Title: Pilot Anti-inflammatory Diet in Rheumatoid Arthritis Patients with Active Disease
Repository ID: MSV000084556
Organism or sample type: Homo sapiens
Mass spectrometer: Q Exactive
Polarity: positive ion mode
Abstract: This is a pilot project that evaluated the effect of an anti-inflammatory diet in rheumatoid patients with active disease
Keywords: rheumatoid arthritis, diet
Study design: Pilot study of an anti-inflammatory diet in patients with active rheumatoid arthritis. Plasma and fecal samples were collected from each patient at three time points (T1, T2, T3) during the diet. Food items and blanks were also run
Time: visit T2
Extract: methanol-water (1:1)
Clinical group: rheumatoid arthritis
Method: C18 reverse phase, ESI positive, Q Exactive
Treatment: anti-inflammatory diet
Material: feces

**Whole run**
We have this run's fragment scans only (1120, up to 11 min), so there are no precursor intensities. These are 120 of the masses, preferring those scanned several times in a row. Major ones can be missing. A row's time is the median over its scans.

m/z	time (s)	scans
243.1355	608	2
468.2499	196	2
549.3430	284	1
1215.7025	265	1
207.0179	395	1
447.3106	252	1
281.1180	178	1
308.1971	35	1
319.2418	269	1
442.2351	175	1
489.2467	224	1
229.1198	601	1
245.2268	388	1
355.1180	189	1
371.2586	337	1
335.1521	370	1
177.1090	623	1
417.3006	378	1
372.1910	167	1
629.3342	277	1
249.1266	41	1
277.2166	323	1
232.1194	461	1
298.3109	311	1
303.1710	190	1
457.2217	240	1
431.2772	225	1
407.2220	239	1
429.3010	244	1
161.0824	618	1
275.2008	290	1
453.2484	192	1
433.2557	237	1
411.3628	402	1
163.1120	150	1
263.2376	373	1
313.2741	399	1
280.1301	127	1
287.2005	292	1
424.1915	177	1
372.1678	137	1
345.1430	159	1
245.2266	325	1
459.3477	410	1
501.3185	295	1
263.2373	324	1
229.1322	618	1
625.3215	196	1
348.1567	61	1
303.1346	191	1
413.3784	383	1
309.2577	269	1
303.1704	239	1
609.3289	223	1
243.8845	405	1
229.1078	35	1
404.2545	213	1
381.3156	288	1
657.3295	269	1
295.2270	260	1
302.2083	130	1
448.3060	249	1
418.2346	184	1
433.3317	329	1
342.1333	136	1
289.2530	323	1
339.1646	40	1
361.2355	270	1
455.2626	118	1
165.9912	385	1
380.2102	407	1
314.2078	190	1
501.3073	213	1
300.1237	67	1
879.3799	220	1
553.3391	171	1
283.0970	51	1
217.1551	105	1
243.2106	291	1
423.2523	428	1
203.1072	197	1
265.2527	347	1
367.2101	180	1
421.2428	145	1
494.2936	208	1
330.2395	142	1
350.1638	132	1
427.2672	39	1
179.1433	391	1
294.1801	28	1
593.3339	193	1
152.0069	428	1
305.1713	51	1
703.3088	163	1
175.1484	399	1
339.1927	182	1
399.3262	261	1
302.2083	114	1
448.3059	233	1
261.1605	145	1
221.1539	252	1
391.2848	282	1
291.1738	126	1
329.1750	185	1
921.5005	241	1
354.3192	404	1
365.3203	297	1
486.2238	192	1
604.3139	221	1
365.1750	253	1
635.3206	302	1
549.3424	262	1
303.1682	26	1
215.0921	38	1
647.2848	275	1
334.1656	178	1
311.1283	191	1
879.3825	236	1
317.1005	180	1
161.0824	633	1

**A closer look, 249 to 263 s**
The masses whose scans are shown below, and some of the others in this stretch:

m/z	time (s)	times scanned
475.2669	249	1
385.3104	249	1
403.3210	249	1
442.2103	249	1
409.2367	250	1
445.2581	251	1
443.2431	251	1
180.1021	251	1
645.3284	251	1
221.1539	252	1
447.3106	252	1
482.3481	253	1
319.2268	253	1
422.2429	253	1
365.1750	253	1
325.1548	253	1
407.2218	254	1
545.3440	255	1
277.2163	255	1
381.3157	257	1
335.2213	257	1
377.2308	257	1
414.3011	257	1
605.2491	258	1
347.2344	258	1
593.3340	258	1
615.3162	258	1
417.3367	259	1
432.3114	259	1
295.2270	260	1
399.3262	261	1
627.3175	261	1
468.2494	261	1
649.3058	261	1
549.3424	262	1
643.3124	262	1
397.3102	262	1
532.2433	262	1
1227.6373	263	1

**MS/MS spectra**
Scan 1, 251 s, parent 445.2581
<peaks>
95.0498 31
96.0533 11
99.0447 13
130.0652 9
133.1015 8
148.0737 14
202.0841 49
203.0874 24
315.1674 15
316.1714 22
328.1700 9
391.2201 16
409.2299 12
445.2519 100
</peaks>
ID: By mass alone: 133.1015 C10H13+, 130.0652 C9H8N+, 99.0447 C5H7O2+, 95.0498 C6H7O+. Possible markers: 130.0652 (indole methylene). No formula scored well. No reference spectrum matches.

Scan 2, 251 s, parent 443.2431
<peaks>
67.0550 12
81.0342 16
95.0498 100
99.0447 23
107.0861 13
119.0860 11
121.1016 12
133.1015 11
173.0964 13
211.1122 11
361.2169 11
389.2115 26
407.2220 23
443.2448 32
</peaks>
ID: Composition C26H35O6+; not identified further. (p = 1.00).
Peak formulas, by exact mass: m/z 443.2448 C26H35O6+ (precursor) | m/z 407.2220 C26H31O4+ (loss of 2 H2O) | m/z 389.2115 C26H29O3+ (loss of 3 H2O) | m/z 361.2169 C25H29O2+ | m/z 211.1122 C15H15O+ | m/z 173.0964 C12H13O+ | m/z 133.1015 C10H13+ | m/z 121.1016 C9H13+ | m/z 119.0860 C9H11+ | m/z 107.0861 C8H11+ | m/z 99.0447 C5H7O2+ | m/z 95.0498 C6H7O+ | m/z 81.0342 C5H5O+ | m/z 67.0550 C5H7+

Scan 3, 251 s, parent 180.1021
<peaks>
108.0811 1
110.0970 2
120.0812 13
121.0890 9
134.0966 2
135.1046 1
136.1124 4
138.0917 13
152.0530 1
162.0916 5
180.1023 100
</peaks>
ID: Composition C10H14NO2+; not identified further. (p = 0.99).
Peak formulas, by exact mass: m/z 180.1023 C10H14NO2+ (precursor) | m/z 162.0916 C10H12NO+ (loss of H2O) | m/z 138.0917 C8H12NO+ (loss of C2H2O) | m/z 136.1124 C9H14N+ (loss of CO2) | m/z 134.0966 C9H12N+ (loss of CH2O2) | m/z 121.0890 C8H11N+• | m/z 120.0812 C8H10N+ (loss of C2H4O2) | m/z 110.0970 C7H12N+ (loss of C3H2O2)

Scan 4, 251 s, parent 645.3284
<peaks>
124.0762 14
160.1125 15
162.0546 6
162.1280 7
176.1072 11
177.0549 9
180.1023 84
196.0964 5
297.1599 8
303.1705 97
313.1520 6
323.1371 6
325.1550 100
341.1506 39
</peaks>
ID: By mass alone: 162.1280 C11H16N+, 160.1125 C11H14N+, 124.0762 C7H10NO+. No formula scored well. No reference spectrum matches.

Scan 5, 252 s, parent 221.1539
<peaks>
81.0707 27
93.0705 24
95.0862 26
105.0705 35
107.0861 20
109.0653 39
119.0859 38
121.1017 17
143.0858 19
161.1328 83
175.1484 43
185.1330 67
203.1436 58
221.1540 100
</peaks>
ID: Composition C14H21O2+; not identified further. (p = 0.99).
Peak formulas, by exact mass: m/z 221.1540 C14H21O2+ (precursor) | m/z 203.1436 C14H19O+ (loss of H2O) | m/z 185.1330 C14H17+ (loss of 2 H2O) | m/z 175.1484 C13H19+ (loss of CH2O2) | m/z 161.1328 C12H17+ (loss of C2H4O2) | m/z 143.0858 C11H11+ | m/z 121.1017 C9H13+ | m/z 119.0859 C9H11+ | m/z 109.0653 C7H9O+ | m/z 107.0861 C8H11+ | m/z 105.0705 C8H9+ | m/z 95.0862 C7H11+ | m/z 93.0705 C7H9+ | m/z 81.0707 C6H9+

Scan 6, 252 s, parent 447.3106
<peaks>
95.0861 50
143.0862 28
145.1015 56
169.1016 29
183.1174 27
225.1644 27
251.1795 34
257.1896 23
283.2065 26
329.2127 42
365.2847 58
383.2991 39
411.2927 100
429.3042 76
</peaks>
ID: Composition C27H43O5+; not identified further. (p = 0.99).
Peak formulas, by exact mass: m/z 365.2847 C26H37O+ | m/z 329.2127 C21H29O3+ | m/z 283.2065 C20H27O+ | m/z 225.1644 C17H21+ | m/z 183.1174 C14H15+ | m/z 169.1016 C13H13+ | m/z 145.1015 C11H13+ | m/z 143.0862 C11H11+ | m/z 95.0861 C7H11+

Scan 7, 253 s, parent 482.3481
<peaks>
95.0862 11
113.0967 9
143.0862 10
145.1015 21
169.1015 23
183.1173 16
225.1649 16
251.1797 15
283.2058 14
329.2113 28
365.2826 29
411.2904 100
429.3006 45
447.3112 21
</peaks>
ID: Likely formula C27H44O6 ([M+NH4]+, ion C27H48NO6+). (p = 0.92). Class: Steroids and steroid derivatives.
Peak formulas, by exact mass: m/z 447.3112 C27H43O5+ (loss of H2O + NH3) | m/z 429.3006 C27H41O4+ (loss of 2 H2O + NH3) | m/z 411.2904 C27H39O3+ | m/z 251.1797 C19H23+ | m/z 225.1649 C17H21+ | m/z 183.1173 C14H15+ | m/z 169.1015 C13H13+ | m/z 145.1015 C11H13+ | m/z 143.0862 C11H11+ | m/z 113.0967 C7H13O+ | m/z 95.0862 C7H11+
Possible structures for C27H44O6 [M+NH4]+ (probability): Ecdysone, CC(C(O)CCC(C)(C)O)C1CCC2(O)C3=CC(=O)C4CC(O)C(O)CC4(C)C3CCC12C (0.15) | Ponasterone A, CC(C)CCC(O)C(C)(O)C1CCC2(O)C3=CC(=O)C4CC(O)C(O)CC4(C)C3CCC12C (0.08) | CC(=CCCC(C)C1CCC2C3C(O)CC4CC(O)CC(O)C4(C)C3CC(O)C12C)C(=O)O (0.03) | not listed (0.74)

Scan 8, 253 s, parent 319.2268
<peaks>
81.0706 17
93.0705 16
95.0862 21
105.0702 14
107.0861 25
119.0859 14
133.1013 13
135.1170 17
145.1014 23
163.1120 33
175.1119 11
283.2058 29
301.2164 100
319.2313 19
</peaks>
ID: Composition C20H31O3+; not identified further. (p = 1.00).
Peak formulas, by exact mass: m/z 319.2313 C20H31O3+ (precursor) | m/z 301.2164 C20H29O2+ (loss of H2O) | m/z 283.2058 C20H27O+ (loss of 2 H2O) | m/z 175.1119 C12H15O+ | m/z 163.1120 C11H15O+ | m/z 145.1014 C11H13+ | m/z 135.1170 C10H15+ | m/z 133.1013 C10H13+ | m/z 119.0859 C9H11+ | m/z 107.0861 C8H11+ | m/z 105.0702 C8H9+ | m/z 95.0862 C7H11+ | m/z 93.0705 C7H9+ | m/z 81.0706 C6H9+

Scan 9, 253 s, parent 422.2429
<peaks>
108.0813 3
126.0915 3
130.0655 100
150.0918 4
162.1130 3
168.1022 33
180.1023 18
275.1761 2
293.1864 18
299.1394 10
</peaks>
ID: Likely formula C25H31N3O3 ([M+H]+, ion C25H32N3O3+). (p = 0.89).
Peak formulas, by exact mass: m/z 299.1394 C17H19N2O3+ | m/z 293.1864 C16H25N2O3+ | m/z 180.1023 C10H14NO2+ | m/z 168.1022 C9H14NO2+ | m/z 130.0655 C9H8N+

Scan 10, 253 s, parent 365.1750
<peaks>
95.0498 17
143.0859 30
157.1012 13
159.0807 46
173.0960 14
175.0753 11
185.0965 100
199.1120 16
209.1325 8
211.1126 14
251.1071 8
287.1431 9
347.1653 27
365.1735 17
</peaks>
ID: Composition C23H25O4+; not identified further. (p = 0.98).
Peak formulas, by exact mass: m/z 365.1735 C23H25O4+ (precursor) | m/z 347.1653 C23H23O3+ (loss of H2O) | m/z 287.1431 C21H19O+ (loss of C2H6O3) | m/z 251.1071 C17H15O2+ | m/z 211.1126 C15H15O+ | m/z 209.1325 C16H17+ | m/z 199.1120 C14H15O+ | m/z 185.0965 C13H13O+ | m/z 175.0753 C11H11O2+ | m/z 173.0960 C12H13O+ | m/z 159.0807 C11H11O+ | m/z 157.1012 C12H13+ | m/z 143.0859 C11H11+ | m/z 95.0498 C6H7O+

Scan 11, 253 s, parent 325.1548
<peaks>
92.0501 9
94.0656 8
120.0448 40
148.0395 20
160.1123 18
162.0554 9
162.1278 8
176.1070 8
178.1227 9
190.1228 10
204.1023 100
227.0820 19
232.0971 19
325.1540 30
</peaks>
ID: Level 2: Oxyphenbutazone | C19H20N2O3 | [M+H]+ | CCCCC1C(=O)N(c2ccccc2)N(c2ccc(O)cc2)C1=O. Class: Benzenoids / Phenols.
Peak formulas, by exact mass: m/z 325.1540 C19H21N2O3+ (precursor) | m/z 232.0971 C13H14NO3+ (loss of C6H7N) | m/z 227.0820 C13H11N2O2+ (loss of C6H10O) | m/z 204.1023 C12H14NO2+ | m/z 190.1228 C12H16NO+ | m/z 178.1227 C11H16NO+ | m/z 176.1070 C11H14NO+ | m/z 162.1278 C11H16N+ | m/z 162.0554 C9H8NO2+ | m/z 160.1123 C11H14N+ | m/z 148.0395 C8H6NO2+ | m/z 120.0448 C7H6NO+ | m/z 94.0656 C6H8N+ | m/z 92.0501 C6H6N+

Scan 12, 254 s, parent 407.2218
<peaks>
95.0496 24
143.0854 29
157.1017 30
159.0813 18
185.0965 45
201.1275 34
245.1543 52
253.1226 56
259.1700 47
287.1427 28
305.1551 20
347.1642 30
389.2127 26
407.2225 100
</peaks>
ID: Composition C26H31O4+; not identified further. (p = 0.99).
Peak formulas, by exact mass: m/z 407.2225 C26H31O4+ (precursor) | m/z 389.2127 C26H29O3+ (loss of H2O) | m/z 347.1642 C23H23O3+ (loss of C3H8O) | m/z 305.1551 C21H21O2+ | m/z 259.1700 C17H23O2+ | m/z 253.1226 C17H17O2+ | m/z 245.1543 C16H21O2+ | m/z 201.1275 C14H17O+ | m/z 185.0965 C13H13O+ | m/z 159.0813 C11H11O+ | m/z 157.1017 C12H13+ | m/z 143.0854 C11H11+ | m/z 95.0496 C6H7O+
Possible structures for C26H30O4 [M+H]+ (probability): CC1(C)C(=O)C=CC2(C)C3=CCC4(C)C(c5ccoc5)CC5OC54C3(C)C(=O)CC12 (0.21) | CC1(C)C(=O)C=CC2(C)C1=C(O)C(=O)C1(C)C3=CCC(c4ccoc4)C3(C)CCC21 (0.17) | CC12C=CC(=O)C3(C)C4=CCC5(C)C(=CCC5c5ccoc5)C4(C)C(O)C(OC1)C23 (0.04) | not listed (0.58)

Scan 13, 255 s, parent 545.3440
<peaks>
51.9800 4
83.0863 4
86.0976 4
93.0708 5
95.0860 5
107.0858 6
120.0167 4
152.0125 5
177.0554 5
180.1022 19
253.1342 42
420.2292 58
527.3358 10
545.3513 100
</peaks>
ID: Losses from the precursor: H2O to 527.3358. By mass alone: 107.0858 C8H11+, 95.0860 C7H11+, 83.0863 C6H11+. No formula scored well. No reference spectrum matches.

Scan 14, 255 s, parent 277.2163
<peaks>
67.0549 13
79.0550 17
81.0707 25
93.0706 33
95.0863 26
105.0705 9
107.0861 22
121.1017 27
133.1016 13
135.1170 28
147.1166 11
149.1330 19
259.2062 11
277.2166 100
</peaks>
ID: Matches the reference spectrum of FA 18:3;O: C18H30O3, ion [M+H-H2O]+. Compound class: fatty acid.
Peak formulas, by exact mass: m/z 277.2166 C18H29O2+ (precursor) | m/z 259.2062 C18H27O+ (loss of H2O) | m/z 149.1330 C11H17+ | m/z 147.1166 C11H15+ | m/z 135.1170 C10H15+ | m/z 133.1016 C10H13+ | m/z 121.1017 C9H13+ | m/z 107.0861 C8H11+ | m/z 105.0705 C8H9+ | m/z 95.0863 C7H11+ | m/z 93.0706 C7H9+ | m/z 81.0707 C6H9+ | m/z 79.0550 C6H7+ | m/z 67.0549 C5H7+

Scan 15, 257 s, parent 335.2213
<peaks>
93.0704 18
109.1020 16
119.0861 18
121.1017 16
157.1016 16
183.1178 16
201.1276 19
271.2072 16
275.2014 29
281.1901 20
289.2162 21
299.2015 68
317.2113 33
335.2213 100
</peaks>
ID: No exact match. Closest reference: alprostadil, CCCCCC(O)C=CC1C(O)CC(=O)C1CCCCCCC(=O)O ([M+H-H2O]+ 337.2373), shifted by -2.0157 (-H2). (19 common, 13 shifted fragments) That gives C20H31O4+. Treat the relationship as a lead only.
Peak formulas, by exact mass: m/z 335.2213 C20H31O4+ (precursor) | m/z 317.2113 C20H29O3+ (loss of H2O) | m/z 299.2015 C20H27O2+ (loss of 2 H2O) | m/z 289.2162 C19H29O2+ (loss of CH2O2) | m/z 281.1901 C20H25O+ (loss of 3 H2O) | m/z 275.2014 C18H27O2+ (loss of C2H4O2) | m/z 271.2072 C19H27O+ (loss of CH2O2 + H2O) | m/z 201.1276 C14H17O+ | m/z 183.1178 C14H15+ | m/z 157.1016 C12H13+ | m/z 121.1017 C9H13+ | m/z 119.0861 C9H11+ | m/z 109.1020 C8H13+ | m/z 93.0704 C7H9+

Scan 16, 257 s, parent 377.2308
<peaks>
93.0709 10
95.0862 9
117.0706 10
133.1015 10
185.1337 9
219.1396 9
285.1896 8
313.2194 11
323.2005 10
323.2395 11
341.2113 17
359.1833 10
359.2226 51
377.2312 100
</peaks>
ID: Ion formula probably C20H34NaO5+.

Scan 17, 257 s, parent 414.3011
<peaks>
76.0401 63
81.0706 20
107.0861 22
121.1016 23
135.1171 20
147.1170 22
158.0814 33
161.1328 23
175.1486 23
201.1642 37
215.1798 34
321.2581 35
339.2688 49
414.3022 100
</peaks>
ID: Composition C26H40NO3+; not identified further. (p = 1.00). Class: Steroids and steroid derivatives.
Peak formulas, by exact mass: m/z 414.3022 C26H40NO3+ (precursor) | m/z 339.2688 C24H35O+ (loss of C2H5NO2) | m/z 321.2581 C24H33+ (loss of C2H7NO3) | m/z 215.1798 C16H23+ | m/z 201.1642 C15H21+ | m/z 175.1486 C13H19+ | m/z 161.1328 C12H17+ | m/z 158.0814 C7H12NO3+ | m/z 147.1170 C11H15+ | m/z 135.1171 C10H15+ | m/z 121.1016 C9H13+ | m/z 107.0861 C8H11+ | m/z 81.0706 C6H9+ | m/z 76.0401 C2H6NO2+

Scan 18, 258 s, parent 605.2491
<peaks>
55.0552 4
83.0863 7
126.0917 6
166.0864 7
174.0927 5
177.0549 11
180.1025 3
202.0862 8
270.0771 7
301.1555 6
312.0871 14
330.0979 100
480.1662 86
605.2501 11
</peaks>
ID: By mass alone: 126.0917 C7H12NO+, 83.0863 C6H11+. No formula scored well. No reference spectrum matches.

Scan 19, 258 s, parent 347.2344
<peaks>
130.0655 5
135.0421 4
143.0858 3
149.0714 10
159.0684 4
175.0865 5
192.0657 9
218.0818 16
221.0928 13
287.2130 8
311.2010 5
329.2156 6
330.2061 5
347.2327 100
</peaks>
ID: Likely formula C20H30N2O3 ([M+H]+, ion C20H31N2O3+). This scan alone may not settle the call. (p = 0.77).
Peak formulas, by exact mass: m/z 347.2327 C20H31N2O3+ (precursor) | m/z 330.2061 C20H28NO3+ (loss of NH3) | m/z 287.2130 C18H27N2O+ (loss of C2H4O2) | m/z 221.0928 C11H13N2O3+ | m/z 218.0818 C12H12NO3+ | m/z 192.0657 C10H10NO3+ | m/z 175.0865 C10H11N2O+ | m/z 159.0684 C10H9NO+• | m/z 149.0714 C8H9N2O+ | m/z 143.0858 C11H11+ | m/z 130.0655 C9H8N+

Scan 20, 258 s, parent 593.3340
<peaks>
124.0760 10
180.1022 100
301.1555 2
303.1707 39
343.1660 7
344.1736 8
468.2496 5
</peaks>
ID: Likely Urobilinogen, CCC1=C(C)C(Cc2[nH]c(Cc3[nH]c(CC4NC(=O)C(C)=C4CC)c(C)c3CCC(=O)O)c(CCC(=O)O)c2C)NC1=O (C33H44N4O6, [M+H]+). (p = 0.70). Class: Tetrapyrroles and derivatives.
Peak formulas, by exact mass: m/z 468.2496 C26H34N3O5+ | m/z 343.1660 C19H23N2O4+ | m/z 303.1707 C17H23N2O3+ | m/z 180.1022 C10H14NO2+ | m/z 124.0760 C7H10NO+
Possible structures for C33H44N4O6 [M+H]+ (probability): Urobilinogen, CCC1=C(C)C(Cc2[nH]c(Cc3[nH]c(CC4NC(=O)C(C)=C4CC)c(C)c3CCC(=O)O)c(CCC(=O)O)c2C)NC1=O (0.70) | CCC1=C(C)C(Cc2[nH]c(Cc3[nH]c(CC4NC(=O)C(CC)=C4C)c(C)c3CCC(=O)O)c(CCC(=O)O)c2C)NC1=O (0.06) | not listed (0.24)

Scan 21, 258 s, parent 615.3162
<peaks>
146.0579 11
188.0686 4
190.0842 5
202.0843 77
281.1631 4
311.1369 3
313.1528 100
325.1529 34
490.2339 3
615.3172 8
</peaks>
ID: Elutes with scan 20, and the two masses fit one molecule, C33H44N4O6, as [M+H]+ there and [M+Na]+ here. Likely Urobilinogen, CCC1=C(C)C(Cc2[nH]c(Cc3[nH]c(CC4NC(=O)C(C)=C4CC)c(C)c3CCC(=O)O)c(CCC(=O)O)c2C)NC1=O (C33H44N4O6, [M+Na]+). (p = 0.74). Class: Tetrapyrroles and derivatives.
Peak formulas, by exact mass: m/z 615.3172 C33H44N4NaO6+ (precursor) | m/z 281.1631 C16H22N2NaO+ | m/z 202.0843 C10H13NNaO2+ | m/z 190.0842 C9H13NNaO2+ | m/z 188.0686 C9H11NNaO2+ | m/z 146.0579 C7H9NNaO+
Possible structures for C33H44N4O6 [M+Na]+ (probability): Urobilinogen, CCC1=C(C)C(Cc2[nH]c(Cc3[nH]c(CC4NC(=O)C(C)=C4CC)c(C)c3CCC(=O)O)c(CCC(=O)O)c2C)NC1=O (0.74) | CCC1=C(C)C(Cc2[nH]c(Cc3[nH]c(CC4NC(=O)C(CC)=C4C)c(C)c3CCC(=O)O)c(CCC(=O)O)c2C)NC1=O (0.08) | not listed (0.18)

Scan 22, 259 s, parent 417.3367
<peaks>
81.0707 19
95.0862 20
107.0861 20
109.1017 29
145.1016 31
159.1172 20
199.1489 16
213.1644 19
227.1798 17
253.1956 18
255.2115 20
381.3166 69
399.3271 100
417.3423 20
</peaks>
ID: Composition C27H45O3+; not identified further. (p = 1.00). Class: Steroids and steroid derivatives.
Peak formulas, by exact mass: m/z 417.3423 C27H45O3+ (precursor) | m/z 399.3271 C27H43O2+ (loss of H2O) | m/z 381.3166 C27H41O+ (loss of 2 H2O) | m/z 255.2115 C19H27+ | m/z 227.1798 C17H23+ | m/z 213.1644 C16H21+ | m/z 199.1489 C15H19+ | m/z 159.1172 C12H15+ | m/z 145.1016 C11H13+ | m/z 109.1017 C8H13+ | m/z 107.0861 C8H11+ | m/z 95.0862 C7H11+ | m/z 81.0707 C6H9+

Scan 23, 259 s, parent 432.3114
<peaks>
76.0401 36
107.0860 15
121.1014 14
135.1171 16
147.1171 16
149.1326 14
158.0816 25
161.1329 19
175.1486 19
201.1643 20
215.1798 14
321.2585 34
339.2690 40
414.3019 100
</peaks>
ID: Putatively Glycoursodeoxycholic acid (C26H43NO5, [M+H-H2O]+): CC(CCC(=O)NCC(=O)O)C1CCC2C3C(O)CC4CC(O)CCC4(C)C3CCC12C. Belongs to Lipids and lipid-like molecules / Steroids and steroid derivatives.
Peak formulas, by exact mass: m/z 414.3019 C26H40NO3+ (loss of H2O) | m/z 339.2690 C24H35O+ (loss of C2H7NO3) | m/z 321.2585 C24H33+ | m/z 215.1798 C16H23+ | m/z 201.1643 C15H21+ | m/z 175.1486 C13H19+ | m/z 161.1329 C12H17+ | m/z 158.0816 C7H12NO3+ (*C(C)CCC(=O)NCC(=O)O) | m/z 149.1326 C11H17+ | m/z 147.1171 C11H15+ | m/z 135.1171 C10H15+ | m/z 121.1014 C9H13+ | m/z 107.0860 C8H11+ | m/z 76.0401 C2H6NO2+

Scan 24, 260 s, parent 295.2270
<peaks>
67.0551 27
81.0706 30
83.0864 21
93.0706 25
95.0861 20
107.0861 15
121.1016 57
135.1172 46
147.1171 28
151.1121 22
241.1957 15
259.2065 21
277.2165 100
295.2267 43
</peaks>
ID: Comes out with scan 14, and the two masses fit one molecule, C18H30O3, as [M+H-H2O]+ there and [M+H]+ here. So this ion is probably C18H31O3+.
Peak formulas, by exact mass: m/z 295.2267 C18H31O3+ (precursor) | m/z 277.2165 C18H29O2+ (loss of H2O) | m/z 259.2065 C18H27O+ (loss of 2 H2O) | m/z 241.1957 C18H25+ (loss of 3 H2O) | m/z 151.1121 C10H15O+ | m/z 147.1171 C11H15+ | m/z 135.1172 C10H15+ | m/z 121.1016 C9H13+ | m/z 107.0861 C8H11+ | m/z 95.0861 C7H11+ | m/z 93.0706 C7H9+ | m/z 83.0864 C6H11+ | m/z 81.0706 C6H9+ | m/z 67.0551 C5H7+

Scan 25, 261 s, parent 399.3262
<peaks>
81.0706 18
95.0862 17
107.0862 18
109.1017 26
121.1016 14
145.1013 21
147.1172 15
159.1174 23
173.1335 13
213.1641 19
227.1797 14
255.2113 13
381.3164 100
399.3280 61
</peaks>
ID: Composition C27H43O2+; not identified further. (p = 1.00). Class: Steroids and steroid derivatives.
Peak formulas, by exact mass: m/z 399.3280 C27H43O2+ (precursor) | m/z 381.3164 C27H41O+ (loss of H2O) | m/z 255.2113 C19H27+ | m/z 227.1797 C17H23+ | m/z 213.1641 C16H21+ | m/z 173.1335 C13H17+ | m/z 159.1174 C12H15+ | m/z 147.1172 C11H15+ | m/z 145.1013 C11H13+ | m/z 121.1016 C9H13+ | m/z 109.1017 C8H13+ | m/z 107.0862 C8H11+ | m/z 95.0862 C7H11+ | m/z 81.0706 C6H9+

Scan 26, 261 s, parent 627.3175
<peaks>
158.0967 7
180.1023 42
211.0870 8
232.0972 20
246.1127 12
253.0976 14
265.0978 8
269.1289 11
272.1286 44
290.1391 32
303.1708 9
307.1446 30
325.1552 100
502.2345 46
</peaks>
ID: By mass alone: 158.0967 C11H12N+. No formula scored well. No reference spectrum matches.

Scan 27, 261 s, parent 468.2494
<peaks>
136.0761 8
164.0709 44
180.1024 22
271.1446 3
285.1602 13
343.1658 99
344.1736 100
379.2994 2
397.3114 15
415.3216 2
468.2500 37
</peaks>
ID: Formula candidates: C26H34N3O5+ 0.56. The first would be C26H33N3O5 as [M+H]+. Under C26H34N3O5+: assigned ions: 343.1658 C19H23N2O4+, 285.1602 C17H21N2O2+, 180.1024 C10H14NO2+, 164.0709 C9H10NO2+, 136.0761 C8H10NO+. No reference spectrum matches.

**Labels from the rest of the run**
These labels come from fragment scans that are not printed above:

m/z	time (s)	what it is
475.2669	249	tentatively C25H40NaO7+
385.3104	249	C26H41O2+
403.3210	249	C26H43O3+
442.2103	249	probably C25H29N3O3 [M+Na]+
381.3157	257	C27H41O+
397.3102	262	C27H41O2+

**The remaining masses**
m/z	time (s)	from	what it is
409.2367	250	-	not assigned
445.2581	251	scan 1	not assigned
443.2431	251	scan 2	C26H35O6+
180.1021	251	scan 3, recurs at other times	C10H14NO2+ (perhaps background, or a peak's tail)
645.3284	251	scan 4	not assigned
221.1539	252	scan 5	C14H21O2+
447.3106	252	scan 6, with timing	probably [M+H-H2O]+ of the molecule that gives 482.3481 (C27H44O6)
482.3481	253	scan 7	probably C27H44O6 [M+NH4]+
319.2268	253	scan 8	C20H31O3+
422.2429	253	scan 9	probably C25H31N3O3 [M+H]+
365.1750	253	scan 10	C23H25O4+
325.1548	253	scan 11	putatively Oxyphenbutazone, C19H20N2O3 [M+H]+
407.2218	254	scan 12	C26H31O4+
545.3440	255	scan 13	not assigned
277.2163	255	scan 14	putatively FA 18:3;O, C18H30O3 [M+H-H2O]+
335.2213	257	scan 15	C20H31O4+
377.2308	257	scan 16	tentatively C20H34NaO5+
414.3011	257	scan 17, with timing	probably [M+H-2H2O]+ of the molecule that gives 432.3114 (putatively Glycoursodeoxycholic acid)
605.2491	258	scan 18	not assigned
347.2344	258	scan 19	probably C20H30N2O3 [M+H]+
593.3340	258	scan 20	likely Urobilinogen, C33H44N4O6 [M+H]+
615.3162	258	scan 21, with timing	probably [M+Na]+ of the molecule that gives 593.3340 (likely Urobilinogen)
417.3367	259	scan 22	C27H45O3+
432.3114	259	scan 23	putatively Glycoursodeoxycholic acid, C26H43NO5 [M+H-H2O]+
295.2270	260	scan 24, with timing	probably [M+H]+ of the molecule that gives 277.2163 (putatively FA 18:3;O)
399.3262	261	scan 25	C27H43O2+
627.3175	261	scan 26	not assigned
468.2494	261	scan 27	not assigned
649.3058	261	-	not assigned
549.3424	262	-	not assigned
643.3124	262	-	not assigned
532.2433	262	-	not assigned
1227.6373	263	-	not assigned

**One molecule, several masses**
- At 253 s, 2 masses probably come from one molecule, C27H44O6: 482.3481 [M+NH4]+ and 447.3106 [M+H-H2O]+.
- At 255 s, 2 masses probably come from one molecule, putatively FA 18:3;O (C18H30O3): 277.2163 [M+H-H2O]+ and 295.2270 [M+H]+.
- At 258 s, 2 masses probably come from one molecule, likely Urobilinogen (C33H44N4O6): 593.3340 [M+H]+ and 615.3162 [M+Na]+.
- At 259 s, 2 masses probably come from one molecule, putatively Glycoursodeoxycholic acid (C26H43NO5): 432.3114 [M+H-H2O]+ and 414.3011 [M+H-2H2O]+.